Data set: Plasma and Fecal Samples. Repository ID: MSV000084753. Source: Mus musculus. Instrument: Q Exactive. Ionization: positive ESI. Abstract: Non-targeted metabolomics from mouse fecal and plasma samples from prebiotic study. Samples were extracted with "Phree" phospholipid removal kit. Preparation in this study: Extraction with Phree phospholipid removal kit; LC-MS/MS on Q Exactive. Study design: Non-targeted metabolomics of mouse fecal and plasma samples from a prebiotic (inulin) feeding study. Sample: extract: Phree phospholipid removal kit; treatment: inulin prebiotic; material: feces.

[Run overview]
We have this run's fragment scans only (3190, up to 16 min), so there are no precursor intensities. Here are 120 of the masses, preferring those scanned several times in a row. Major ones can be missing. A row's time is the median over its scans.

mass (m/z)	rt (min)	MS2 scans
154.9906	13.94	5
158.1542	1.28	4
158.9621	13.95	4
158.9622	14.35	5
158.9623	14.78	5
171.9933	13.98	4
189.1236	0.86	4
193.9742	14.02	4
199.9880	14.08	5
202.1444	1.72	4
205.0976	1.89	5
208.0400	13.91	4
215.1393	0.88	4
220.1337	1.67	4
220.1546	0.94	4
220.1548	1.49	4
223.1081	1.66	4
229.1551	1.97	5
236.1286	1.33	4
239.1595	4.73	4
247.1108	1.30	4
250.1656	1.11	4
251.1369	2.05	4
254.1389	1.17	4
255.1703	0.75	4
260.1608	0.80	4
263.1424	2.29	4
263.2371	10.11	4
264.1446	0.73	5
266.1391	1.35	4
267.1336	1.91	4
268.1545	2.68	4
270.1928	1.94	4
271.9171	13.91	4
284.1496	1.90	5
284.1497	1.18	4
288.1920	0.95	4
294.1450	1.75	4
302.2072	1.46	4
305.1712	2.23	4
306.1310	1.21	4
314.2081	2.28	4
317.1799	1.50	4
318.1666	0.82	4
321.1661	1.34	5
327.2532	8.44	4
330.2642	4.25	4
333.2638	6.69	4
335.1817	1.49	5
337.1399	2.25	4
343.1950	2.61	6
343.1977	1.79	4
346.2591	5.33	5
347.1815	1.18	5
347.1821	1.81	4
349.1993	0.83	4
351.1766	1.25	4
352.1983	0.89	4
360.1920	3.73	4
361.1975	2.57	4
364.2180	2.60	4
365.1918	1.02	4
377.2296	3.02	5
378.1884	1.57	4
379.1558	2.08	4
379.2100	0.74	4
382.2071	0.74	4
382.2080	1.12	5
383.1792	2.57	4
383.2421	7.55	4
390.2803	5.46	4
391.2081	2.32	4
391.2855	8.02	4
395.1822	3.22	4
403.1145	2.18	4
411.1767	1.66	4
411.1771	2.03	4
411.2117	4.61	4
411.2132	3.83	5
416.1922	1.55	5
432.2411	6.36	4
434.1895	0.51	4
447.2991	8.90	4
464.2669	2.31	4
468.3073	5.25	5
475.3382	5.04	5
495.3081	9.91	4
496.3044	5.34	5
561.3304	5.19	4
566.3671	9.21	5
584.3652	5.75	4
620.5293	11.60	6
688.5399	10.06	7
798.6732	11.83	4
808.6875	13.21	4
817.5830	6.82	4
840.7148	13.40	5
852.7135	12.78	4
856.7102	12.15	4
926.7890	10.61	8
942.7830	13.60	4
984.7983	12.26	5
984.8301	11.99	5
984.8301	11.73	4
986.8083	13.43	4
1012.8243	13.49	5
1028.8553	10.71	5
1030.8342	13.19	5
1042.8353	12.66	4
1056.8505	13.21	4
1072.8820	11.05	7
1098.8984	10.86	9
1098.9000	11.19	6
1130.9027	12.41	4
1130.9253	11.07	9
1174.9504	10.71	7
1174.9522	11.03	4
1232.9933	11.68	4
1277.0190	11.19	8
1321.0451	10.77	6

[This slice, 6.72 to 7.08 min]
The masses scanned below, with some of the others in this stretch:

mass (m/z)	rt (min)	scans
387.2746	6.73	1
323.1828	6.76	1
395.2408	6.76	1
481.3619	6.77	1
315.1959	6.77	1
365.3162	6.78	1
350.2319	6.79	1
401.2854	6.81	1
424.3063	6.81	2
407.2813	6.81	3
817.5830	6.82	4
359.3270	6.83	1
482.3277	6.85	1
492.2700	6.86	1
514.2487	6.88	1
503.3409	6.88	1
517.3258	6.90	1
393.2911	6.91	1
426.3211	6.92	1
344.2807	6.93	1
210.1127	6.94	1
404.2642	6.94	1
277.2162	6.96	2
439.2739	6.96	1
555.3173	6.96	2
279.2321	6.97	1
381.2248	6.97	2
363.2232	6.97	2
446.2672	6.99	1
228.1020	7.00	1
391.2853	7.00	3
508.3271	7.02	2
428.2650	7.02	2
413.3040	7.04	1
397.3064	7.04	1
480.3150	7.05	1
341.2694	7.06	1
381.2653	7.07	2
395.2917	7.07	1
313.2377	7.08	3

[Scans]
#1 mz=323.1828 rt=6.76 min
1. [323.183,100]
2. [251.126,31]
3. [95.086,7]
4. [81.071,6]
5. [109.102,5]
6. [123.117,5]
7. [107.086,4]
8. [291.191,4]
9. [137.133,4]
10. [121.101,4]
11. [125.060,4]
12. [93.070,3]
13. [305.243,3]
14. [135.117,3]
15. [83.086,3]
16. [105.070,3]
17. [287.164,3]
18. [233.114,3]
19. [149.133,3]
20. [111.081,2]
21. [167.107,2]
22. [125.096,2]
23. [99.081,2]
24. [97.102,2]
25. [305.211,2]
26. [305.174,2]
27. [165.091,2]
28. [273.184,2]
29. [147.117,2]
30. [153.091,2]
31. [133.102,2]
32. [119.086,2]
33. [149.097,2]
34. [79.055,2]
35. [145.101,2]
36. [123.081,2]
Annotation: Ion C16H28NaO5+, likely [M+Na]+ of C16H28O5; structure open. This ion alone may not settle the call.
Fragment ions:
79.055 C6H7+
81.071 C6H9+
83.086 C6H11+
93.070 C7H9+
95.086 C7H11+
97.102 C7H13+
99.081 C6H11O+
105.070 C8H9+
107.086 C8H11+
109.102 C8H13+
111.081 C7H11O+
119.086 C9H11+
121.101 C9H13+
123.081 C8H11O+
123.117 C9H15+
125.060 C7H9O2+ (C9H19NaO3 lost)
125.096 C8H13O+ (C8H15NaO4 lost)
133.102 C10H13+
135.117 C10H15+ (C6H13NaO5 lost)
137.133 C10H17+ (C6H11NaO5 lost)
145.101 C11H13+
147.117 C11H15+
149.097 C10H13O+
149.133 C11H17+ (C5H11NaO5 lost)
153.091 C9H13O2+ (C7H15NaO3 lost)
165.091 C10H13O2+
167.107 C10H15O2+ (C6H13NaO3 lost)
233.114 C12H18NaO3+ (C4H10O2 lost)
251.126 C12H20NaO4+ (C4H8O lost)
305.174 C16H26NaO4+ (H2O lost)
323.183 C16H28NaO5+ (precursor)

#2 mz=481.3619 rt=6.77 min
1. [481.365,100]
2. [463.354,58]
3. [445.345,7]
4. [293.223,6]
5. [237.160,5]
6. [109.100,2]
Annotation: Best ion formula, uncertain: C27H49N2O5+.
Fragment ions:
237.160 C13H21N2O2+
293.223 C17H29N2O2+ (C10H20O3 lost)
445.345 C27H45N2O3+ (2 H2O lost)
463.354 C27H47N2O4+ (H2O lost)
481.365 C27H49N2O5+ (precursor)

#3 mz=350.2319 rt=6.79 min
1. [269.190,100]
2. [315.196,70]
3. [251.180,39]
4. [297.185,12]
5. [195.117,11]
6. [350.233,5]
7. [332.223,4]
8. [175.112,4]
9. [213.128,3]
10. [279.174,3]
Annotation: Ion formula C20H32NO4+; adduct and structure open.
Fragment ions:
251.180 C19H23+
269.190 C19H25O+
297.185 C20H25O2+ (2 H2O + NH3 lost)
315.196 C20H27O3+ (H2O + NH3 lost)
332.223 C20H30NO3+ (H2O lost)
350.233 C20H32NO4+ (precursor)

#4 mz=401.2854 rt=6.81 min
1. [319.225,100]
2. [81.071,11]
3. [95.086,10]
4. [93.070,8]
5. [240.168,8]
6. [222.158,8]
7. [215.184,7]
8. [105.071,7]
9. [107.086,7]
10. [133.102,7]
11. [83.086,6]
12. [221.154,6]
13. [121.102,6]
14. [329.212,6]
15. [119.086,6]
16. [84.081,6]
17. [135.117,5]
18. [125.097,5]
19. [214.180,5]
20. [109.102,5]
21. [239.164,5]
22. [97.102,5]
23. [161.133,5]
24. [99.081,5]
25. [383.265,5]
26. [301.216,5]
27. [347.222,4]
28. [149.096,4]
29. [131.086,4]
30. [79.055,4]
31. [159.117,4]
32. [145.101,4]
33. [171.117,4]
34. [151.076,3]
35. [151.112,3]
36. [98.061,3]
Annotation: Fragments with one fitting formula: 135.117 C10H15+, 133.102 C10H13+, 125.097 C8H13O+, 121.102 C9H13+, 119.086 C9H11+, 109.102 C8H13+, 107.086 C8H11+, 105.071 C8H9+, 95.086 C7H11+, 93.070 C7H9+, 84.081 C5H10N+, 83.086 C6H11+, 81.071 C6H9+. No formula scored well. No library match.

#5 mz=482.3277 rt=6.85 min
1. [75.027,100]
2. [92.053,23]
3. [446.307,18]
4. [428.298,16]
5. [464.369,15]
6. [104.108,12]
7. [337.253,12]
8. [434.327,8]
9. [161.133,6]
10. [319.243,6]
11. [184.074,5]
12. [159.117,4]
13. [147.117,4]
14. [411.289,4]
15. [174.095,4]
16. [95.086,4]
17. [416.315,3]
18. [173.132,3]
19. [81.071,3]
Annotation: Ion C27H48NO4S+, likely [M+H]+ of C27H47NO4S; structure open. Class: Steroids and steroid derivatives.
Fragment ions:
75.027 C3H7S+
92.053 C3H10NS+
104.108 C5H14NO+
147.117 C11H15+
159.117 C12H15+
161.133 C12H17+
174.095 C8H16NOS+
319.243 C24H31+
337.253 C24H33O+
428.298 C27H42NOS+ (3 H2O lost)
434.327 C26H44NO4+ (CH4S lost)
Possible structures for C27H47NO4S [M+H]+ (probability):
0.45 CSCCNC(=O)CCC(C)C1CCC2C3C(O)CC4CC(O)CCC4(C)C3CC(O)C12C
0.14 CSCCNC(=O)CCC(C)C1CCC2C3C(O)C(O)C4CC(O)CCC4(C)C3CCC12C
0.03 CSCCNC(=O)CCC(C)C1C(O)CC2C3C(O)CC4CC(O)CCC4(C)C3CCC21C (in silico)
0.38 other

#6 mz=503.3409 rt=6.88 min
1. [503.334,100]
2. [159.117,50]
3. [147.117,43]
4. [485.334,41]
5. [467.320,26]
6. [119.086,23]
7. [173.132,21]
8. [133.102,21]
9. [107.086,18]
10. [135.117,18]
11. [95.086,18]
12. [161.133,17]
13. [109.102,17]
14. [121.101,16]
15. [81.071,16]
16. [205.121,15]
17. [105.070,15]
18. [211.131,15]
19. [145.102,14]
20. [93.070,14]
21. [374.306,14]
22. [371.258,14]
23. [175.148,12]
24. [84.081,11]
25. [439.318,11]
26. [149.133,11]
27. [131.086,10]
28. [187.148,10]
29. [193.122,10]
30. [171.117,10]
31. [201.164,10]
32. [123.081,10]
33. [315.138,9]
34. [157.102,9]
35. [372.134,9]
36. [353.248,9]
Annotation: Mass differences fit 2 H2O to 467.320. Fragments with one fitting formula: 173.132 C13H17+, 171.117 C13H15+, 161.133 C12H17+, 159.117 C12H15+, 157.102 C12H13+, 149.133 C11H17+, 147.117 C11H15+, 145.102 C11H13+, 135.117 C10H15+, 133.102 C10H13+, 131.086 C10H11+, 123.081 C8H11O+, 121.101 C9H13+, 119.086 C9H11+, 109.102 C8H13+, 107.086 C8H11+, 105.070 C8H9+, 95.086 C7H11+, 93.070 C7H9+, 84.081 C5H10N+, 81.071 C6H9+. Often a marker: 84.081 (lysine or pipecolate immonium); isomers are possible. No formula scored well. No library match.

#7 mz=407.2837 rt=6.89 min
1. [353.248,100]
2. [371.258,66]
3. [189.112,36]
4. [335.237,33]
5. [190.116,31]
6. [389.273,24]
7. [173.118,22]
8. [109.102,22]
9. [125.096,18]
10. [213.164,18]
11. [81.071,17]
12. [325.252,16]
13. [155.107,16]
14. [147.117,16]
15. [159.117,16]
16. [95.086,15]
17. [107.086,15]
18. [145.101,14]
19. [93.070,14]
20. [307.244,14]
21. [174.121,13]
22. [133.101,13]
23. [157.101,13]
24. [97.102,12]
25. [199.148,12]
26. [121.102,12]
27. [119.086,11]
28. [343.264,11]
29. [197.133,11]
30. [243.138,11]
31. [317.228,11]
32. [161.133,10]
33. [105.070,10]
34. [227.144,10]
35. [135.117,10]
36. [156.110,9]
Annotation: Mass differences fit H2O to 389.273. Fragments with one fitting formula: 161.133 C12H17+, 159.117 C12H15+, 157.101 C12H13+, 147.117 C11H15+, 145.101 C11H13+, 135.117 C10H15+, 133.101 C10H13+, 125.096 C8H13O+, 121.102 C9H13+, 119.086 C9H11+, 109.102 C8H13+, 107.086 C8H11+, 105.070 C8H9+, 97.102 C7H13+, 95.086 C7H11+, 93.070 C7H9+, 81.071 C6H9+. No formula scored well. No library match.

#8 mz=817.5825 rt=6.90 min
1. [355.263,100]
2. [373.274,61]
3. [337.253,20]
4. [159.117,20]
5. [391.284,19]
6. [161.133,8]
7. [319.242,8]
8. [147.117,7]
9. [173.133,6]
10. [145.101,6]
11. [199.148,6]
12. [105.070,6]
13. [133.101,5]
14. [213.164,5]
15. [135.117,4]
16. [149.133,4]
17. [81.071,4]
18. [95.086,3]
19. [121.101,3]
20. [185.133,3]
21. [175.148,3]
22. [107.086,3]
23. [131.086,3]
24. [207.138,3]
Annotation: Ion formula C48H81O10+; adduct and structure open. Class: Steroids and steroid derivatives.
Fragment ions:
105.070 C8H9+
133.101 C10H13+
145.101 C11H13+
147.117 C11H15+
159.117 C12H15+
161.133 C12H17+
173.133 C13H17+
199.148 C15H19+
213.164 C16H21+
319.242 C24H31+
337.253 C24H33O+
355.263 C24H35O2+
373.274 C24H37O3+
391.284 C24H39O4+

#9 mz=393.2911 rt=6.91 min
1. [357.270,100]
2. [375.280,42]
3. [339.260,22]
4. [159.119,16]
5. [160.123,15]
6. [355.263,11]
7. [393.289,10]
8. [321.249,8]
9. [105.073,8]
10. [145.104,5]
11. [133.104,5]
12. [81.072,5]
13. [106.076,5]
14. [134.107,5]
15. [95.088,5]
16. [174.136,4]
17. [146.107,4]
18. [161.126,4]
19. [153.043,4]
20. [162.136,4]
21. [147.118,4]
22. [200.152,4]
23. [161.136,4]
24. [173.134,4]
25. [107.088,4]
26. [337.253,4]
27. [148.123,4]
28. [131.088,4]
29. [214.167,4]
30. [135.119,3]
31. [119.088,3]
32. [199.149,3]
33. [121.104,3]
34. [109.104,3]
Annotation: Ion formula C24H39O4+; adduct and structure open. What was isolated is the M+2 isotope of that ion.

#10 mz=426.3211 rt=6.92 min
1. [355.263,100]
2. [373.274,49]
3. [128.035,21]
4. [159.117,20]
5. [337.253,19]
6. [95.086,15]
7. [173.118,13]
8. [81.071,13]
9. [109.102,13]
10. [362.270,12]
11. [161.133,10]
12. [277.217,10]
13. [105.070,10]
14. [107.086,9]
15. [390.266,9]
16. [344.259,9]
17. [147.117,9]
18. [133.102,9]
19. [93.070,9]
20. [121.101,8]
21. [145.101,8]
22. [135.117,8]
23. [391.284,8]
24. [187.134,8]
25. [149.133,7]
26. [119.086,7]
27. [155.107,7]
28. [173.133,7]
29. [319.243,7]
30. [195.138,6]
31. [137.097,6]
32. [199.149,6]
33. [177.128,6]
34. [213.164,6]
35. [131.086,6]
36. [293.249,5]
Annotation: Ion formula C24H44NO5+; adduct and structure open. Class: Steroids and steroid derivatives.
Fragment ions:
81.071 C6H9+
93.070 C7H9+
95.086 C7H11+
105.070 C8H9+
107.086 C8H11+
109.102 C8H13+
119.086 C9H11+
121.101 C9H13+
131.086 C10H11+
133.102 C10H13+
135.117 C10H15+
137.097 C9H13O+
145.101 C11H13+
147.117 C11H15+
149.133 C11H17+
155.107 C9H15O2+
159.117 C12H15+
161.133 C12H17+
173.118 C9H17O3+
173.133 C13H17+
177.128 C12H17O+
187.134 C10H19O3+
195.138 C12H19O2+
199.149 C15H19+
213.164 C16H21+
277.217 C18H29O2+ (C6H15NO3 lost)
293.249 C19H33O2+ (C5H11NO3 lost)
337.253 C24H33O+
344.259 C22H34NO2+
355.263 C24H35O2+
362.270 C22H36NO3+
373.274 C24H37O3+ (2 H2O + NH3 lost)
391.284 C24H39O4+ (H2O + NH3 lost)

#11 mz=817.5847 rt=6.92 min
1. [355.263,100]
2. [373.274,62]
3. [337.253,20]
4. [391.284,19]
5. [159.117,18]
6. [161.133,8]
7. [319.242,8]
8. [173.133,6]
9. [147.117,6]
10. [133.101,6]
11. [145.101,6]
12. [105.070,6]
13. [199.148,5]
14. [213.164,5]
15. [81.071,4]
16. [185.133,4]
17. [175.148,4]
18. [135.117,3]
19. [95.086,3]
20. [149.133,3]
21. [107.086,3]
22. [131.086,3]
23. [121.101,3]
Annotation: Ion formula C48H81O10+; adduct and structure open. Class: Steroids and steroid derivatives.
Fragment ions:
81.071 C6H9+
105.070 C8H9+
133.101 C10H13+
145.101 C11H13+
147.117 C11H15+
159.117 C12H15+
161.133 C12H17+
173.133 C13H17+
199.148 C15H19+
213.164 C16H21+
319.242 C24H31+
337.253 C24H33O+
355.263 C24H35O2+
373.274 C24H37O3+
391.284 C24H39O4+

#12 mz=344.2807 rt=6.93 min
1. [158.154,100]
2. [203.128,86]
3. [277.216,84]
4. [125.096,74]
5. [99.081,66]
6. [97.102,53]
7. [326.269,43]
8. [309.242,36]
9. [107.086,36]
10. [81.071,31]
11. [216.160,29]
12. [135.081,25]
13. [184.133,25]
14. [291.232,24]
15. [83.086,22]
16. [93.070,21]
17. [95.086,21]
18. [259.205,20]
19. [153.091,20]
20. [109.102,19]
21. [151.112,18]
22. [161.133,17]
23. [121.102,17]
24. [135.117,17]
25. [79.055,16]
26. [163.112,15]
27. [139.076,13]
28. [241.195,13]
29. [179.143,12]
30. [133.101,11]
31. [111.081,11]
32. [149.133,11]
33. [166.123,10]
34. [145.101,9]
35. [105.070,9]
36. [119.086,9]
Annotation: Ion formula C19H38NO4+; adduct and structure open. Class: Fatty Acyls.
Fragment ions:
79.055 C6H7+
81.071 C6H9+
83.086 C6H11+
93.070 C7H9+
95.086 C7H11+
97.102 C7H13+
99.081 C6H11O+
105.070 C8H9+
107.086 C8H11+
109.102 C8H13+
111.081 C7H11O+
119.086 C9H11+
121.102 C9H13+
125.096 C8H13O+
133.101 C10H13+
135.081 C9H11O+
135.117 C10H15+
139.076 C8H11O2+
145.101 C11H13+
149.133 C11H17+
151.112 C10H15O+
153.091 C9H13O2+
158.154 C9H20NO+ (C10H18O3 lost)
161.133 C12H17+
163.112 C11H15O+
166.123 C10H16NO+
179.143 C12H19O+
184.133 C10H18NO2+ (C9H20O2 lost)
203.128 C10H19O4+ (C9H19N lost)
216.160 C11H22NO3+ (C8H16O lost)
241.195 C18H25+
259.205 C18H27O+
277.216 C18H29O2+
291.232 C19H31O2+ (2 H2O + NH3 lost)
309.242 C19H33O3+ (H2O + NH3 lost)
326.269 C19H36NO3+ (H2O lost)

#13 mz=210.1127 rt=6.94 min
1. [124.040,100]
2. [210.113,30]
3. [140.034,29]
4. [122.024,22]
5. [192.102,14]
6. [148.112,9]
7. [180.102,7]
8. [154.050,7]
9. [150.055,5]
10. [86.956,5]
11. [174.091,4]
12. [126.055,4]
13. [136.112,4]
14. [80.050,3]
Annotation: Ion C11H16NO3+, likely [M+H]+ of C11H15NO3; structure open.
Fragment ions:
122.024 C6H4NO2+ (C5H12O lost)
124.040 C6H6NO2+ (C5H10O lost)
126.055 C6H8NO2+ (C5H8O lost)
140.034 C6H6NO3+ (C5H10 lost)
148.112 C10H14N+ (CH2O3 lost)
150.055 C8H8NO2+ (C3H8O lost)
154.050 C7H8NO3+ (C4H8 lost)
174.091 C11H12NO+ (2 H2O lost)
180.102 C10H14NO2+ (CH2O lost)
192.102 C11H14NO2+ (H2O lost)
210.113 C11H16NO3+ (precursor)
Possible structures for C11H15NO3 [M+H]+ (probability):
0.14 CC(C)CCOC(=O)c1cccnc1O (in silico)
0.03 O=C(OCCCCCO)c1ccncc1 (in silico)
0.83 other

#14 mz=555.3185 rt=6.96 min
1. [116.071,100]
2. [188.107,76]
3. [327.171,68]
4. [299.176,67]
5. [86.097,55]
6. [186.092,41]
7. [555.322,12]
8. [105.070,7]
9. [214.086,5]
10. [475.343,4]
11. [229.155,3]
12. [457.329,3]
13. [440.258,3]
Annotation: Fragments with one fitting formula: 116.071 C5H10NO2+, 105.070 C8H9+, 86.097 C5H12N+. Often a marker: 86.097 (leucine or isoleucine immonium); isomers are possible. Formula candidates: C30H43N4O6+, score 0.09. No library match.

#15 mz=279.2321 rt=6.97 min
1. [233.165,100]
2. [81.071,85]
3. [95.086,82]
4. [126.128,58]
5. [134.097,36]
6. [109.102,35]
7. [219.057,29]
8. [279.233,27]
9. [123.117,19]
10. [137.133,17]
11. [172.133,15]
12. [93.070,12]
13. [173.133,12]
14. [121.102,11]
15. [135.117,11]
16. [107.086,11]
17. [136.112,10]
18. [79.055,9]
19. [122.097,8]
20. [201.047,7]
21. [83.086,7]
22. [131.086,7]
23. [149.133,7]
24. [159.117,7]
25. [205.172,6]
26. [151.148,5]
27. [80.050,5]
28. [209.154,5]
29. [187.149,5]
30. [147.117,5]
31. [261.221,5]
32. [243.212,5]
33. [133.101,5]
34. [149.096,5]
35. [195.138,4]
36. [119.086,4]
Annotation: Ion formula C18H31O2+; adduct and structure open.
Fragment ions:
79.055 C6H7+
81.071 C6H9+ (C12H22O2 lost)
83.086 C6H11+ (C12H20O2 lost)
93.070 C7H9+ (C11H22O2 lost)
95.086 C7H11+ (C11H20O2 lost)
107.086 C8H11+ (C10H20O2 lost)
109.102 C8H13+ (C10H18O2 lost)
119.086 C9H11+ (C9H20O2 lost)
121.102 C9H13+ (C9H18O2 lost)
123.117 C9H15+ (C9H16O2 lost)
131.086 C10H11+
133.101 C10H13+ (C8H18O2 lost)
135.117 C10H15+ (C8H16O2 lost)
137.133 C10H17+ (C8H14O2 lost)
147.117 C11H15+ (C7H16O2 lost)
149.096 C10H13O+ (C8H18O lost)
149.133 C11H17+ (C7H14O2 lost)
151.148 C11H19+ (C7H12O2 lost)
195.138 C12H19O2+ (C6H12 lost)
209.154 C13H21O2+ (C5H10 lost)
243.212 C18H27+ (2 H2O lost)
261.221 C18H29O+ (H2O lost)
279.233 C18H31O2+ (precursor)

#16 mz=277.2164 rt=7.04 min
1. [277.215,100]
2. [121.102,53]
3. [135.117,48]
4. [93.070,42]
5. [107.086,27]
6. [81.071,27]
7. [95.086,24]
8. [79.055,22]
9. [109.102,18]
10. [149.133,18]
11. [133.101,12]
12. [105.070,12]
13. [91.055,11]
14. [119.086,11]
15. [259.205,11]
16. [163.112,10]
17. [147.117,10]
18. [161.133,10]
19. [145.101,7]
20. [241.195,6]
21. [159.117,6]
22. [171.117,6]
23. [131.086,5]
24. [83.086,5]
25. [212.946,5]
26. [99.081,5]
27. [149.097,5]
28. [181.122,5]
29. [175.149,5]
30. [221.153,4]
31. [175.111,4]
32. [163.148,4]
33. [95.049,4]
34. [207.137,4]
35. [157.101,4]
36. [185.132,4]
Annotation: Ion formula C18H29O2+; adduct and structure open.
Fragment ions:
79.055 C6H7+ (C12H22O2 lost)
81.071 C6H9+ (C12H20O2 lost)
83.086 C6H11+ (C12H18O2 lost)
91.055 C7H7+ (C11H22O2 lost)
93.070 C7H9+ (C11H20O2 lost)
95.049 C6H7O+ (C12H22O lost)
95.086 C7H11+ (C11H18O2 lost)
99.081 C6H11O+ (C12H18O lost)
105.070 C8H9+ (C10H20O2 lost)
107.086 C8H11+ (C10H18O2 lost)
109.102 C8H13+ (C10H16O2 lost)
119.086 C9H11+ (C9H18O2 lost)
121.102 C9H13+ (C9H16O2 lost)
131.086 C10H11+ (C8H18O2 lost)
133.101 C10H13+ (C8H16O2 lost)
135.117 C10H15+ (C8H14O2 lost)
145.101 C11H13+ (C7H16O2 lost)
147.117 C11H15+ (C7H14O2 lost)
149.097 C10H13O+ (C8H16O lost)
149.133 C11H17+ (C7H12O2 lost)
159.117 C12H15+ (C6H14O2 lost)
161.133 C12H17+ (C6H12O2 lost)
163.112 C11H15O+ (C7H14O lost)
163.148 C12H19+ (C6H10O2 lost)
175.111 C12H15O+ (C6H14O lost)
175.149 C13H19+ (C5H10O2 lost)
181.122 C11H17O2+ (C7H12 lost)
221.153 C14H21O2+ (C4H8 lost)
241.195 C18H25+ (2 H2O lost)
259.205 C18H27O+ (H2O lost)
277.215 C18H29O2+ (precursor)

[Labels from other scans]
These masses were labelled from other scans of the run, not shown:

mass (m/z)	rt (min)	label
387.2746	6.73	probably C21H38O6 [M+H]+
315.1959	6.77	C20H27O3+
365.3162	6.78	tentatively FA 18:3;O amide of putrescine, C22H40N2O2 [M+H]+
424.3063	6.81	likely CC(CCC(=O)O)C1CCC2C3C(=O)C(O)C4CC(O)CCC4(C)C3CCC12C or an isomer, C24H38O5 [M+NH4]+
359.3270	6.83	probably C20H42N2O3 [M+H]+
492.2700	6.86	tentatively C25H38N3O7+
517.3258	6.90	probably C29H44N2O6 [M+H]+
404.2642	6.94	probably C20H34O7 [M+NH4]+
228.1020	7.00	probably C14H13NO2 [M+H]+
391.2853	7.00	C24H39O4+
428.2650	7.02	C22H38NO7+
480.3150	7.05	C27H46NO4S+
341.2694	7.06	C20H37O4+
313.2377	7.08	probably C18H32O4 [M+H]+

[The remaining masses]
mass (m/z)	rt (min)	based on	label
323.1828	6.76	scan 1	probably C16H28O5 [M+Na]+
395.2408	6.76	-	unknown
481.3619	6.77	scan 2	tentatively C27H49N2O5+
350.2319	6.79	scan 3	C20H32NO4+
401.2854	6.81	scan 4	unknown
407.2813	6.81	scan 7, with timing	probably [M+H]+ of the molecule that gives 424.3063 (C24H38O5)
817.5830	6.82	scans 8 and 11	C48H81O10+
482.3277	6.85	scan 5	probably C27H47NO4S [M+H]+
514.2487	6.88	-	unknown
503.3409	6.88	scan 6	unknown
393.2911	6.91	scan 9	perhaps an isotope peak of C24H39O4+
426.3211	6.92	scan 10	C24H44NO5+
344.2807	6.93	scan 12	C19H38NO4+
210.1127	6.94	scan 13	probably C11H15NO3 [M+H]+
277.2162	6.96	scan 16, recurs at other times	C18H29O2+ (perhaps background, or a peak's tail)
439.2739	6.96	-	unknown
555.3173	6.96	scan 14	unknown
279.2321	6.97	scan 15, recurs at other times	C18H31O2+ (perhaps background, or a peak's tail)
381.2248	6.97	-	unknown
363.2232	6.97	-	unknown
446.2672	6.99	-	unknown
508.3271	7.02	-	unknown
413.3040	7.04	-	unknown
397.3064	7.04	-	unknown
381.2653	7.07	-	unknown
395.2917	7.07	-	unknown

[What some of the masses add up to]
- At 6.81 min, 2 masses probably come from one molecule, likely CC(CCC(=O)O)C1CCC2C3C(=O)C(O)C4CC(O)CCC4(C)C3CCC12C or an isomer (C24H38O5): 424.3063 [M+NH4]+ and 407.2813 [M+H]+.